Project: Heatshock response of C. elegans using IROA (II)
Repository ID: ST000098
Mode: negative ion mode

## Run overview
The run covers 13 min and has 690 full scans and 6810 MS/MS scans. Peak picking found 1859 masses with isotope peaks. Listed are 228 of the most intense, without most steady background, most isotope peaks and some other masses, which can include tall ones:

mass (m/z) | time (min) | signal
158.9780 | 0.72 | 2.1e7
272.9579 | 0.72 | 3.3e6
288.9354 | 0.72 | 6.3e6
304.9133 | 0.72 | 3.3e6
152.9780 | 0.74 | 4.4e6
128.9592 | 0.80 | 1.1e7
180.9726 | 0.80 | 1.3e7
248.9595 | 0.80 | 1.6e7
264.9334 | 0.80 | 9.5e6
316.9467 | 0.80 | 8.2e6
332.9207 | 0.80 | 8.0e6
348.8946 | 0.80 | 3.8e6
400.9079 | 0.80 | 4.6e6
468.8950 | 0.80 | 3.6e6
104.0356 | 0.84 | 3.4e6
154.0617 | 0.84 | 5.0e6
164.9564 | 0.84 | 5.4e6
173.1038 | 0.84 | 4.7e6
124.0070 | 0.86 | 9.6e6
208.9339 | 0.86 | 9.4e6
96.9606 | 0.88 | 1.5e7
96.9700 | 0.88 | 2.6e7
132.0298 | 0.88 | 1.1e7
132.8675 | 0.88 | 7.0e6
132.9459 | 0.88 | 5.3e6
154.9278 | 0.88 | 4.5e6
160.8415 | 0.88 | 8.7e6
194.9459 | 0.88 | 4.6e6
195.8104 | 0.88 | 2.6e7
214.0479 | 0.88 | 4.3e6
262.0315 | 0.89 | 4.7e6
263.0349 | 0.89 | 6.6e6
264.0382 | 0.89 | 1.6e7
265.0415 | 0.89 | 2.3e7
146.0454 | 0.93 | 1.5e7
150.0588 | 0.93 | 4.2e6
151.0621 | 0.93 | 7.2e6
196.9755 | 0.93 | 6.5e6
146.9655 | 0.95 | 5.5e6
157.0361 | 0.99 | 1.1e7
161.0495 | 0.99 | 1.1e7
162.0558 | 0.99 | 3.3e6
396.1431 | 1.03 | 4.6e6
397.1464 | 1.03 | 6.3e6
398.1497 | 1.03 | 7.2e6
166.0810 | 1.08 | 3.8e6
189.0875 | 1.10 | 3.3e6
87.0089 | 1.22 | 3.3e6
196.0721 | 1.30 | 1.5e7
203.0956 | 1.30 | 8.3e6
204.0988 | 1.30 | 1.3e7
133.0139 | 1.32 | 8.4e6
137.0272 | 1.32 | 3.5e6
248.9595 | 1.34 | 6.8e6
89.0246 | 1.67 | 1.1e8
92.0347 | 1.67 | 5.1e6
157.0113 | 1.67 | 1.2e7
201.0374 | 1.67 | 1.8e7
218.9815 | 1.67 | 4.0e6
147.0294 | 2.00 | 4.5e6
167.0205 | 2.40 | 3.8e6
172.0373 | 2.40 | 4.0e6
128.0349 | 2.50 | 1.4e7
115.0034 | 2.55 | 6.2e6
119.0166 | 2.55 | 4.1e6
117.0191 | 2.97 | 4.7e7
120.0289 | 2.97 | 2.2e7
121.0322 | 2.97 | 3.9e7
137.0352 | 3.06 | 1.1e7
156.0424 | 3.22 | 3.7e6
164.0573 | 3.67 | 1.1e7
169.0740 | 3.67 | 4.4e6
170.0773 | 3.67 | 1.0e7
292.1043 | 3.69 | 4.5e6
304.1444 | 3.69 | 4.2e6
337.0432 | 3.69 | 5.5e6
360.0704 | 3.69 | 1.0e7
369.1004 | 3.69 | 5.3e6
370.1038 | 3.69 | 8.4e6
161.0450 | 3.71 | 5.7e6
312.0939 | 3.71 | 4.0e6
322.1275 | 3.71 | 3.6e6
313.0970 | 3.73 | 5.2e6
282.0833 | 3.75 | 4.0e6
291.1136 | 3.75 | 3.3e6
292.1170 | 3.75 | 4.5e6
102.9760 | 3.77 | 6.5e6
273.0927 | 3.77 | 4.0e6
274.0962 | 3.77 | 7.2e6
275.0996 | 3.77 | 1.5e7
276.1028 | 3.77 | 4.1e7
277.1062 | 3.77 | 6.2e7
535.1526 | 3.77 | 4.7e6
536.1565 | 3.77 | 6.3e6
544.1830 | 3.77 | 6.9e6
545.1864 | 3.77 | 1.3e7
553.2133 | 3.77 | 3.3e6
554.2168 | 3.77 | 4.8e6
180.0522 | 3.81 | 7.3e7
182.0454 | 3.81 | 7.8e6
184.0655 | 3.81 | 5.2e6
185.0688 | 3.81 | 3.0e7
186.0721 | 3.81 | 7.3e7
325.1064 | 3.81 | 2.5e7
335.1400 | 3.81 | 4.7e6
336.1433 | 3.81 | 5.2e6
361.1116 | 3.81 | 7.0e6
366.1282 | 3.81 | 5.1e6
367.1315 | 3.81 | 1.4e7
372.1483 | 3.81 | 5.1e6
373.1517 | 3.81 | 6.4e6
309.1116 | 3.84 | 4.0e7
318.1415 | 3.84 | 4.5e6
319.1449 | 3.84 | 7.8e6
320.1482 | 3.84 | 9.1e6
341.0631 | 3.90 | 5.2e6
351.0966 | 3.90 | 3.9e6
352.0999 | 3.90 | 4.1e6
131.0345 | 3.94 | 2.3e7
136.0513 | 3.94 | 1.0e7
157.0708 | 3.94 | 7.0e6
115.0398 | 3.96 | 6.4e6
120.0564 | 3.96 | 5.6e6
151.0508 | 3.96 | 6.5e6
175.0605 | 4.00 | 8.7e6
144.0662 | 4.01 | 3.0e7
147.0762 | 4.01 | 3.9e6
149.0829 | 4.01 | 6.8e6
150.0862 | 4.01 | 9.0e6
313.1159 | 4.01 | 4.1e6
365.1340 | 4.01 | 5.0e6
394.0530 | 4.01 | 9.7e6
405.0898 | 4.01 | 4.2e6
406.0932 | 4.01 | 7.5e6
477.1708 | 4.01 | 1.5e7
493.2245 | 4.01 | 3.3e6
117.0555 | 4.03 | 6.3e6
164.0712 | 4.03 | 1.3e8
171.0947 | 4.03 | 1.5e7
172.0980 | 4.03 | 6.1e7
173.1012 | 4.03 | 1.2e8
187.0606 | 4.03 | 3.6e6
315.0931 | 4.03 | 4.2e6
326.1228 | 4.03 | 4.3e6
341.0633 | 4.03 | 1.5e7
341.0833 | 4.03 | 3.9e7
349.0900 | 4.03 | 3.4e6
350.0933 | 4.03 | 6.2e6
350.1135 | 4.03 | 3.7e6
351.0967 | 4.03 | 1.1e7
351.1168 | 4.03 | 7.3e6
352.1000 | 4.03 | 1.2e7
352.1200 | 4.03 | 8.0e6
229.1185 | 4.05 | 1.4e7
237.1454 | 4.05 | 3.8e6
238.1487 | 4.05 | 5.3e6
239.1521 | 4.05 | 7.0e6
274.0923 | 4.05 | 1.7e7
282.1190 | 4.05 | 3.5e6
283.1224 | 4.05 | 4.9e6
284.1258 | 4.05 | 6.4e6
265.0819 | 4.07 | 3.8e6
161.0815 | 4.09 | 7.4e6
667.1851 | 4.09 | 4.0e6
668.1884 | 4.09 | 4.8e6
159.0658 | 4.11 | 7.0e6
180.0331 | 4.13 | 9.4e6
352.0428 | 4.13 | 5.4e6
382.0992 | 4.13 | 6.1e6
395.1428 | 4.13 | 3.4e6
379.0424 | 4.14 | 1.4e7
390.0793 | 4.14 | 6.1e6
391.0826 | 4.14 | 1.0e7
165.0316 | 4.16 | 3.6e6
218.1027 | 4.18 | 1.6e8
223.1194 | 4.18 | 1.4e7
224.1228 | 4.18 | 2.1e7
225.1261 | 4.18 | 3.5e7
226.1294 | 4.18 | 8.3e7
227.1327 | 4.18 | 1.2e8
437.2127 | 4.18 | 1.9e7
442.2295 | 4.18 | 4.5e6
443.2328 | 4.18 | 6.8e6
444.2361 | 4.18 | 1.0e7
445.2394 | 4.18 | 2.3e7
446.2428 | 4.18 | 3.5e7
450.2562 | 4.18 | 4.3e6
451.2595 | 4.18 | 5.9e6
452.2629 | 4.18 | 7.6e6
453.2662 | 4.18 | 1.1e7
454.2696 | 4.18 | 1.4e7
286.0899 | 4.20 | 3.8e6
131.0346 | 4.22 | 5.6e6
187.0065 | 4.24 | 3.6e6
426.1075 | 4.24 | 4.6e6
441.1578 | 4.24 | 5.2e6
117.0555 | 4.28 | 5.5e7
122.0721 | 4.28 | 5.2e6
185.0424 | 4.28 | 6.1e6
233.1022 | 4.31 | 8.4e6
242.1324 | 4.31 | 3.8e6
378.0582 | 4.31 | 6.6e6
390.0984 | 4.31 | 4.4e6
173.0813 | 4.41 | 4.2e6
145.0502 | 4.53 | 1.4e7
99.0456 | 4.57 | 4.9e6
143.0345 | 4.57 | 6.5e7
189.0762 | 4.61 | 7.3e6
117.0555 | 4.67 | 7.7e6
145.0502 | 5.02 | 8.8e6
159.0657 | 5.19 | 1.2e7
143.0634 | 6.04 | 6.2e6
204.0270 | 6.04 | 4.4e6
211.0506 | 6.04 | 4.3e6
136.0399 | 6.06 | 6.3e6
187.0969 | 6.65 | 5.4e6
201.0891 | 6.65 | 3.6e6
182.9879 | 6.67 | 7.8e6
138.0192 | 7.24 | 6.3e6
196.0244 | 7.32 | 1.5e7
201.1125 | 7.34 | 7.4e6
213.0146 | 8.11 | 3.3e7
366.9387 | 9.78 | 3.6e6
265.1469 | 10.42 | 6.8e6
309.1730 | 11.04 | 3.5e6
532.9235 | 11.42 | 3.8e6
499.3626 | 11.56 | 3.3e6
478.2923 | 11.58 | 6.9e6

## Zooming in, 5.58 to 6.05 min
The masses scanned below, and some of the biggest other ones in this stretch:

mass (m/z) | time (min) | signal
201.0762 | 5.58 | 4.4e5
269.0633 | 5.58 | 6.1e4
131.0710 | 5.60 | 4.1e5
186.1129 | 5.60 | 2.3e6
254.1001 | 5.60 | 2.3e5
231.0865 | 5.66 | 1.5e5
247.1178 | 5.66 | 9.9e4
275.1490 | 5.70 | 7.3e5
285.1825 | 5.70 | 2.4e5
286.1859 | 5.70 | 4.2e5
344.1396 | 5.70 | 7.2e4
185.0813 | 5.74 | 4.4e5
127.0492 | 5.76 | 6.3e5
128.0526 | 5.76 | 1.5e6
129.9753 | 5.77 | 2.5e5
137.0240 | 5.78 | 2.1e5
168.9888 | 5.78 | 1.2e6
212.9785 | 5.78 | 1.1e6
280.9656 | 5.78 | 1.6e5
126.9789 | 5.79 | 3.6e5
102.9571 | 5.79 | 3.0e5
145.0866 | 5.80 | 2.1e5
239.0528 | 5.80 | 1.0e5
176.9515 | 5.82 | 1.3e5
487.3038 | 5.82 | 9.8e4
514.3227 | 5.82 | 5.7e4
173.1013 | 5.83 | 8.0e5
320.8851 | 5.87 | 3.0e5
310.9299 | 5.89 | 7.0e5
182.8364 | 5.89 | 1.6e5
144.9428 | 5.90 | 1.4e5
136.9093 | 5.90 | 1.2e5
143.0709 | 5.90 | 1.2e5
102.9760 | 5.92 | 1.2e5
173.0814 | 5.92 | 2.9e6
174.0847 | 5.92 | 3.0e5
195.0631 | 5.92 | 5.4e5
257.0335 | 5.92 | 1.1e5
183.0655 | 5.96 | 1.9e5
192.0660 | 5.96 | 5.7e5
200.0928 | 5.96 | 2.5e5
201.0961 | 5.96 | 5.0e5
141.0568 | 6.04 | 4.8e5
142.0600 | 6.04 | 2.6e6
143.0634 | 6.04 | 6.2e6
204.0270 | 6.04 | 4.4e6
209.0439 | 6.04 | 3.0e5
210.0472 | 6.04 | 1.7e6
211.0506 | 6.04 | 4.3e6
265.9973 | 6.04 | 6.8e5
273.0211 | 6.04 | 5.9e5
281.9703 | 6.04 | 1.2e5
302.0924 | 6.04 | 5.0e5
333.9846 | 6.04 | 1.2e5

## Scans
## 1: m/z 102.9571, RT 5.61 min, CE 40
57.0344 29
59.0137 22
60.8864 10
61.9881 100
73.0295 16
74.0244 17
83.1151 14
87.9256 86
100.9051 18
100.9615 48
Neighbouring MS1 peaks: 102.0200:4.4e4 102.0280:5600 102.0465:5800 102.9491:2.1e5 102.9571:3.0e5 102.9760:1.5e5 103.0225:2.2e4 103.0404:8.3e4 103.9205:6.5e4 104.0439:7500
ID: Not annotated. The spectrum may be mixed.

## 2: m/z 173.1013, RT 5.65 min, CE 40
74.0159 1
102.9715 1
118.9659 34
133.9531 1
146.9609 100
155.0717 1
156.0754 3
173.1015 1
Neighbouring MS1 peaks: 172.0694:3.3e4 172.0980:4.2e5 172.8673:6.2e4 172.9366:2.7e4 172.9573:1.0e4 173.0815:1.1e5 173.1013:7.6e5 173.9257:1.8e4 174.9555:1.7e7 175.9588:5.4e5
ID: Reads as inorganic or metal-containing ion.

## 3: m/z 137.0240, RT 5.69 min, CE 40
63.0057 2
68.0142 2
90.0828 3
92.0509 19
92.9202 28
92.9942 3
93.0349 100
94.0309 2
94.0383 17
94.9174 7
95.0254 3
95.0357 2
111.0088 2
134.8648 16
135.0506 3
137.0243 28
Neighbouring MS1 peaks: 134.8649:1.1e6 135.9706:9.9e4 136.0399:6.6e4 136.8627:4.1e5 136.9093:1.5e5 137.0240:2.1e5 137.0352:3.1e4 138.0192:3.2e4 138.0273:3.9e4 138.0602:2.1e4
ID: Ion C7H5O3-, likely [M-H]- of C7H6O3; structure open.
Fragment ions:
  137.0243 C7H5O3- precursor
  93.0349 C6H5O- (CO2 lost)
Structure candidates for C7H6O3 [M-H]-, most likely first:
  0.19 Salicylic acid, O=C(O)c1ccccc1O
  0.18 4-oxocyclohexa-2,5-diene-1-carboxylic acid, O=C1C=CC(C(=O)O)C=C1
  0.04 3-hydroxybenzoic acid, O=C(O)c1cccc(O)c1
  0.59 not listed

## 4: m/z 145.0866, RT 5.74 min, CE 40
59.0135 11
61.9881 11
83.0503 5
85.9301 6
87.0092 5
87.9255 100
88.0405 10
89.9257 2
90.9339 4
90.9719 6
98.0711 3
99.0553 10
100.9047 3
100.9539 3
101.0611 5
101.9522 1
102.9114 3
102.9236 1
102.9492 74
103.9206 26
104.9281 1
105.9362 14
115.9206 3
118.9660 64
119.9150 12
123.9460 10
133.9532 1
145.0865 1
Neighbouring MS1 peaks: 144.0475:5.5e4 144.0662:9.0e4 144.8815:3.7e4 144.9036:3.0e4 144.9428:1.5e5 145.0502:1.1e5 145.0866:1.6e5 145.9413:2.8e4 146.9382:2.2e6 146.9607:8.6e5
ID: Tentative composition C7H13O3-. Much of the strong signal is not assigned to this ion. The spectrum may be mixed.

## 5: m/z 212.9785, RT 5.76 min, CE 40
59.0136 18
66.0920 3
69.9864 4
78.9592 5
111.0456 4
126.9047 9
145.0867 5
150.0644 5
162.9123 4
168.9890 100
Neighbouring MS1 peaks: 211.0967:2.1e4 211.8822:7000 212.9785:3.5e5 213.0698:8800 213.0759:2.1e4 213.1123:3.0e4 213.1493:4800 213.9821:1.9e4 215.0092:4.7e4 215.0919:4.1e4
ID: Tentative composition C4F7O2-. Likely class: Alkyl halides.
Fragment ions:
  168.9890 C3F7- (CO2 lost)
Structure candidates for C4HF7O2 [M-H]-, most likely first:
  0.30 PFBA, O=C(O)C(F)(F)C(F)(F)C(F)(F)F
  0.05 2,3,3,3-tetrafluoro-2-(trifluoromethyl)propanoic acid, O=C(O)C(F)(C(F)(F)F)C(F)(F)F
  0.65 not listed

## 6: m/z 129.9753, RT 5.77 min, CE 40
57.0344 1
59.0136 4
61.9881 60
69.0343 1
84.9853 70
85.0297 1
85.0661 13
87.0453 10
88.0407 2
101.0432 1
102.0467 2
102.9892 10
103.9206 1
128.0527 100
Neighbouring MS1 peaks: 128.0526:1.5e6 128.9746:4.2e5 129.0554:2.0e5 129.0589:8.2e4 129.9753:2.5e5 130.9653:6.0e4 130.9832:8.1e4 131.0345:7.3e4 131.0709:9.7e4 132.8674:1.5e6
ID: No annotation.

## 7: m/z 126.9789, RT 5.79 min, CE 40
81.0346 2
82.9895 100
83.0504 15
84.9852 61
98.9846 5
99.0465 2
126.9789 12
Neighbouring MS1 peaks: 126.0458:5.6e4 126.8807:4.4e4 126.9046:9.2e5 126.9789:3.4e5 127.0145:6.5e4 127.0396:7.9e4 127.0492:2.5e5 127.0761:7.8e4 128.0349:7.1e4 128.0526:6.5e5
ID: Mass differences fit CO2 to 82.9895. The spectrum may be mixed.

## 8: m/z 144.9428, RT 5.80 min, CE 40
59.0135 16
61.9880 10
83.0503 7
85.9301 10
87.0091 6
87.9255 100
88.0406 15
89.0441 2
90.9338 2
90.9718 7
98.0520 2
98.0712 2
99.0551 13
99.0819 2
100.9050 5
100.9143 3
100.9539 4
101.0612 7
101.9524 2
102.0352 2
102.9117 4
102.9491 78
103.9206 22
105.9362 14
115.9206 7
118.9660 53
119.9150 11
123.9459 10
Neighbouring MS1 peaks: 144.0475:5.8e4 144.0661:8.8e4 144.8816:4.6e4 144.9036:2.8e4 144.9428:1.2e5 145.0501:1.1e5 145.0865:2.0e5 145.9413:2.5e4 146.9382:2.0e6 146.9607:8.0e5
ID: Reads as inorganic or metal-containing ion. The spectrum may be mixed.

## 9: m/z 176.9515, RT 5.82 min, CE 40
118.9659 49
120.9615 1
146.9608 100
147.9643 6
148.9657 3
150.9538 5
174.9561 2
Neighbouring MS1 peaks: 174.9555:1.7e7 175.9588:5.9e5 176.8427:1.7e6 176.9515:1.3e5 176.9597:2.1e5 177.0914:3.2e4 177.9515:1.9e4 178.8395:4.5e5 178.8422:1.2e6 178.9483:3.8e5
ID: Reads as inorganic or metal-containing ion. The spectrum may be mixed.

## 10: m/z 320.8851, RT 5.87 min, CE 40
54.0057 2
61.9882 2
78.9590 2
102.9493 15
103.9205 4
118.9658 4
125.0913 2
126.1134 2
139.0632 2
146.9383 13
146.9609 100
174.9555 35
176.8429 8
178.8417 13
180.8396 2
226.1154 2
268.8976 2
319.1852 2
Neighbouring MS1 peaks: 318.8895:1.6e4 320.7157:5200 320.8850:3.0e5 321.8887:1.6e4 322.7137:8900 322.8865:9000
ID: Reads as inorganic or metal-containing ion.

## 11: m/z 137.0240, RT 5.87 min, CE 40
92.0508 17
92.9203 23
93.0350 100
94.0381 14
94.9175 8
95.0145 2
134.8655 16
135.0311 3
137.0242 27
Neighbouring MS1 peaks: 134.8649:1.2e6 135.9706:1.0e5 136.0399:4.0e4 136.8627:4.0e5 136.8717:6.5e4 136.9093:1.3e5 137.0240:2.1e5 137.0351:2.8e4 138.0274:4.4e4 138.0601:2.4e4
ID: Ion C7H5O3-, likely [M-H]- of C7H6O3; structure open.
Fragment ions:
  137.0242 C7H5O3- precursor
  93.0350 C6H5O- (CO2 lost)
Structure candidates for C7H6O3 [M-H]-, most likely first:
  0.19 Salicylic acid, O=C(O)c1ccccc1O
  0.18 4-oxocyclohexa-2,5-diene-1-carboxylic acid, O=C1C=CC(C(=O)O)C=C1
  0.04 3-hydroxybenzoic acid, O=C(O)c1cccc(O)c1
  0.59 not listed

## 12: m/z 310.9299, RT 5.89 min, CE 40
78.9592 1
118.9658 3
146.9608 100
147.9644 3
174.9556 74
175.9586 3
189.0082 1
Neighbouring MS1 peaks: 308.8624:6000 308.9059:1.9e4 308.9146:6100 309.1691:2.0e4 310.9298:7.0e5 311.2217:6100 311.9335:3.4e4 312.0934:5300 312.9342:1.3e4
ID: Reads as inorganic or metal-containing ion.

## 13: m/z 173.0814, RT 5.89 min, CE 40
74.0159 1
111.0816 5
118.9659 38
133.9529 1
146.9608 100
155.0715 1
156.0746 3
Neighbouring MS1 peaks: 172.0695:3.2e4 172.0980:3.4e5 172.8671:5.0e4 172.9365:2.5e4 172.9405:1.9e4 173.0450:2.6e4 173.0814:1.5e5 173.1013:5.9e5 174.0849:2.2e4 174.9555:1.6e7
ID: Tentative composition C8H13O4-. A better scan would help confirm this. Much of the strong signal is not assigned to this ion. The spectrum may be mixed.

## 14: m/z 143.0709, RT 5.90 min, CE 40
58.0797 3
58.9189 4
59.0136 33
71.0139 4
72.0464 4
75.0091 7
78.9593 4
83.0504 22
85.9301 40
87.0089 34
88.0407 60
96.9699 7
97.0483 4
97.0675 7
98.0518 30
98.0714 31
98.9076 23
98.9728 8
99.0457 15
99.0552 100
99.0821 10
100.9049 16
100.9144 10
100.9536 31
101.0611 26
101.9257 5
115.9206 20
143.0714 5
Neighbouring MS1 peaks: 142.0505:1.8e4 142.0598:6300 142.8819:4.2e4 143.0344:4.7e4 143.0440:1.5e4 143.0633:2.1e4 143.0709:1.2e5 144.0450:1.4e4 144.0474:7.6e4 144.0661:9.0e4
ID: Ion formula C7H11O3-; adduct and structure open. Much of the strong signal is not assigned to this ion. The spectrum may be mixed.

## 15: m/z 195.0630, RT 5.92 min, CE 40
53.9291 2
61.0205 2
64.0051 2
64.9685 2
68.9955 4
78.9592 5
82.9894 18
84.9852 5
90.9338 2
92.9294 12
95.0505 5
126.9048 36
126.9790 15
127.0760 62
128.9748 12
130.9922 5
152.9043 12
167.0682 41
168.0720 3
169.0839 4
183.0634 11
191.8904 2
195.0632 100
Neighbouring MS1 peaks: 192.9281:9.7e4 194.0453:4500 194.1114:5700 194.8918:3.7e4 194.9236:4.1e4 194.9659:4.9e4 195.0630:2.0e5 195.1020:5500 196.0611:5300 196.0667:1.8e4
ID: Tentative composition C8H12NaO4-. This ion alone may not settle the call.
Fragment ions:
  195.0632 C8H12NaO4- precursor
  167.0682 C7H12NaO3- (CO lost)
  127.0760 C7H11O2- (CHNaO2 lost)
  95.0505 C6H7O-
  68.9955 CH2NaO2-

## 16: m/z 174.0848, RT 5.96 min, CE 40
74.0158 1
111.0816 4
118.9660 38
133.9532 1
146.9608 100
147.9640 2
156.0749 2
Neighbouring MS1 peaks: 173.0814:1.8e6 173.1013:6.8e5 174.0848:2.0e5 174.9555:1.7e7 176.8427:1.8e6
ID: Tentative composition C8H13O4-. The selected precursor is its M+1 isotope peak.

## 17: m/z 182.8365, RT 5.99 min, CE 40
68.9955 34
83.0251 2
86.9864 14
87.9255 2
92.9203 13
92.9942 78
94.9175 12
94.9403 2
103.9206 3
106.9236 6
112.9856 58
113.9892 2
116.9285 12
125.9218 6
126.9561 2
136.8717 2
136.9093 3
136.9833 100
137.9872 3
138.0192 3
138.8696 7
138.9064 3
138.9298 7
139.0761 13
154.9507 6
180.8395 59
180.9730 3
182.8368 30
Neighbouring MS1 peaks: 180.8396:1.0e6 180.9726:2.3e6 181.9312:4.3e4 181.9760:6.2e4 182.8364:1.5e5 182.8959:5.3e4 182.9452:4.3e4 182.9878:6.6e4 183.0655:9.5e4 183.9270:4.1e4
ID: Reads as inorganic or metal-containing ion. The spectrum may be mixed.

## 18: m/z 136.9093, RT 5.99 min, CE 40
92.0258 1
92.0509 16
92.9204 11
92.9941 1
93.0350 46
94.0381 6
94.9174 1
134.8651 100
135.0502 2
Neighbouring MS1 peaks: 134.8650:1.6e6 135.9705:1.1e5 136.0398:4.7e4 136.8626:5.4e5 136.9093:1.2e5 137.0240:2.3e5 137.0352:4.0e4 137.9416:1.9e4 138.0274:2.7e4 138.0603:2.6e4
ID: Reads as inorganic or metal-containing ion. The spectrum may be mixed.

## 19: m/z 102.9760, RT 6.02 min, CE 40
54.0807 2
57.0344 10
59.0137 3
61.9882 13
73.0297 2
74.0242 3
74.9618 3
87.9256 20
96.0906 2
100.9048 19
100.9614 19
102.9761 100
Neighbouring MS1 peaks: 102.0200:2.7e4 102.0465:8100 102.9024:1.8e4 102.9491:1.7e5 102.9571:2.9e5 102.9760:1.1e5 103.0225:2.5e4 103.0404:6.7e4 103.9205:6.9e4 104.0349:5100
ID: Unassigned. The spectrum may be mixed.

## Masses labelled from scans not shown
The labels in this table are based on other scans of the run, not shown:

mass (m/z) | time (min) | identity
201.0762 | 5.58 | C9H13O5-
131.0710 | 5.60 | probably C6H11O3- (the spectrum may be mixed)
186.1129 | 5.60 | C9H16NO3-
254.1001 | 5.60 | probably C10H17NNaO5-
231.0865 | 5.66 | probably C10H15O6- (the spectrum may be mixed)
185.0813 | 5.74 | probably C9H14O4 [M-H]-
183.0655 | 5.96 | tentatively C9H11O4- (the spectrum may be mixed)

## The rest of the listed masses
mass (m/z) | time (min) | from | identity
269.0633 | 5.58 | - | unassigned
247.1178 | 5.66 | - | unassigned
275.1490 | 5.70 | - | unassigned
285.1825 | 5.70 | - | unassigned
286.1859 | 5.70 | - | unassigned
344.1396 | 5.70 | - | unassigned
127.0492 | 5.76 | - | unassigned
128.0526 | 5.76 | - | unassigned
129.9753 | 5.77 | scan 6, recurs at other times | unassigned (perhaps background, or a peak's tail)
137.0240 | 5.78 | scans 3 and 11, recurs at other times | probably C7H6O3 [M-H]- (perhaps background, or a peak's tail)
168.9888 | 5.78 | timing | probably an in-source fragment of the molecule that gives 212.9785 (tentatively C4F7O2-)
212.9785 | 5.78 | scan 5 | tentatively C4F7O2-
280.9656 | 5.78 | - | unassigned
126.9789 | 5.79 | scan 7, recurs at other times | unassigned (perhaps background, or a peak's tail)
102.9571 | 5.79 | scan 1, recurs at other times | unassigned (perhaps background, or a peak's tail)
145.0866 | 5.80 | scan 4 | tentatively C7H13O3- (the spectrum may be mixed)
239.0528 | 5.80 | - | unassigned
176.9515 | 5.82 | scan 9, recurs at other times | probably an inorganic or metal-containing ion (perhaps background, or a peak's tail)
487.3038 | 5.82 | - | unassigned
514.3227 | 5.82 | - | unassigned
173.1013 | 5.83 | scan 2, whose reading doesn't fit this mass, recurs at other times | unassigned (perhaps background, or a peak's tail)
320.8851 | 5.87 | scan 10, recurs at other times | probably an inorganic or metal-containing ion (perhaps background, or a peak's tail)
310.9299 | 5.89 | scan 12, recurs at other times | probably an inorganic or metal-containing ion (perhaps background, or a peak's tail)
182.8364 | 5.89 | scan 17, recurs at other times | probably an inorganic or metal-containing ion (perhaps background, or a peak's tail)
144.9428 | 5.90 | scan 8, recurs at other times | probably an inorganic or metal-containing ion (perhaps background, or a peak's tail)
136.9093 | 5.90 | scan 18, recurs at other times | probably an inorganic or metal-containing ion (perhaps background, or a peak's tail)
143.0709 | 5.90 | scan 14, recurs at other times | probably C7H11O3- (the spectrum may be mixed) (perhaps background, or a peak's tail)
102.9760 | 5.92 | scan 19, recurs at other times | unassigned (perhaps background, or a peak's tail)
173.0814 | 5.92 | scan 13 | tentatively C8H13O4- (the spectrum may be mixed)
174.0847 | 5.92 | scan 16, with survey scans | probably an isotope peak of 173.0814
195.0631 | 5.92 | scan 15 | tentatively C8H12NaO4-
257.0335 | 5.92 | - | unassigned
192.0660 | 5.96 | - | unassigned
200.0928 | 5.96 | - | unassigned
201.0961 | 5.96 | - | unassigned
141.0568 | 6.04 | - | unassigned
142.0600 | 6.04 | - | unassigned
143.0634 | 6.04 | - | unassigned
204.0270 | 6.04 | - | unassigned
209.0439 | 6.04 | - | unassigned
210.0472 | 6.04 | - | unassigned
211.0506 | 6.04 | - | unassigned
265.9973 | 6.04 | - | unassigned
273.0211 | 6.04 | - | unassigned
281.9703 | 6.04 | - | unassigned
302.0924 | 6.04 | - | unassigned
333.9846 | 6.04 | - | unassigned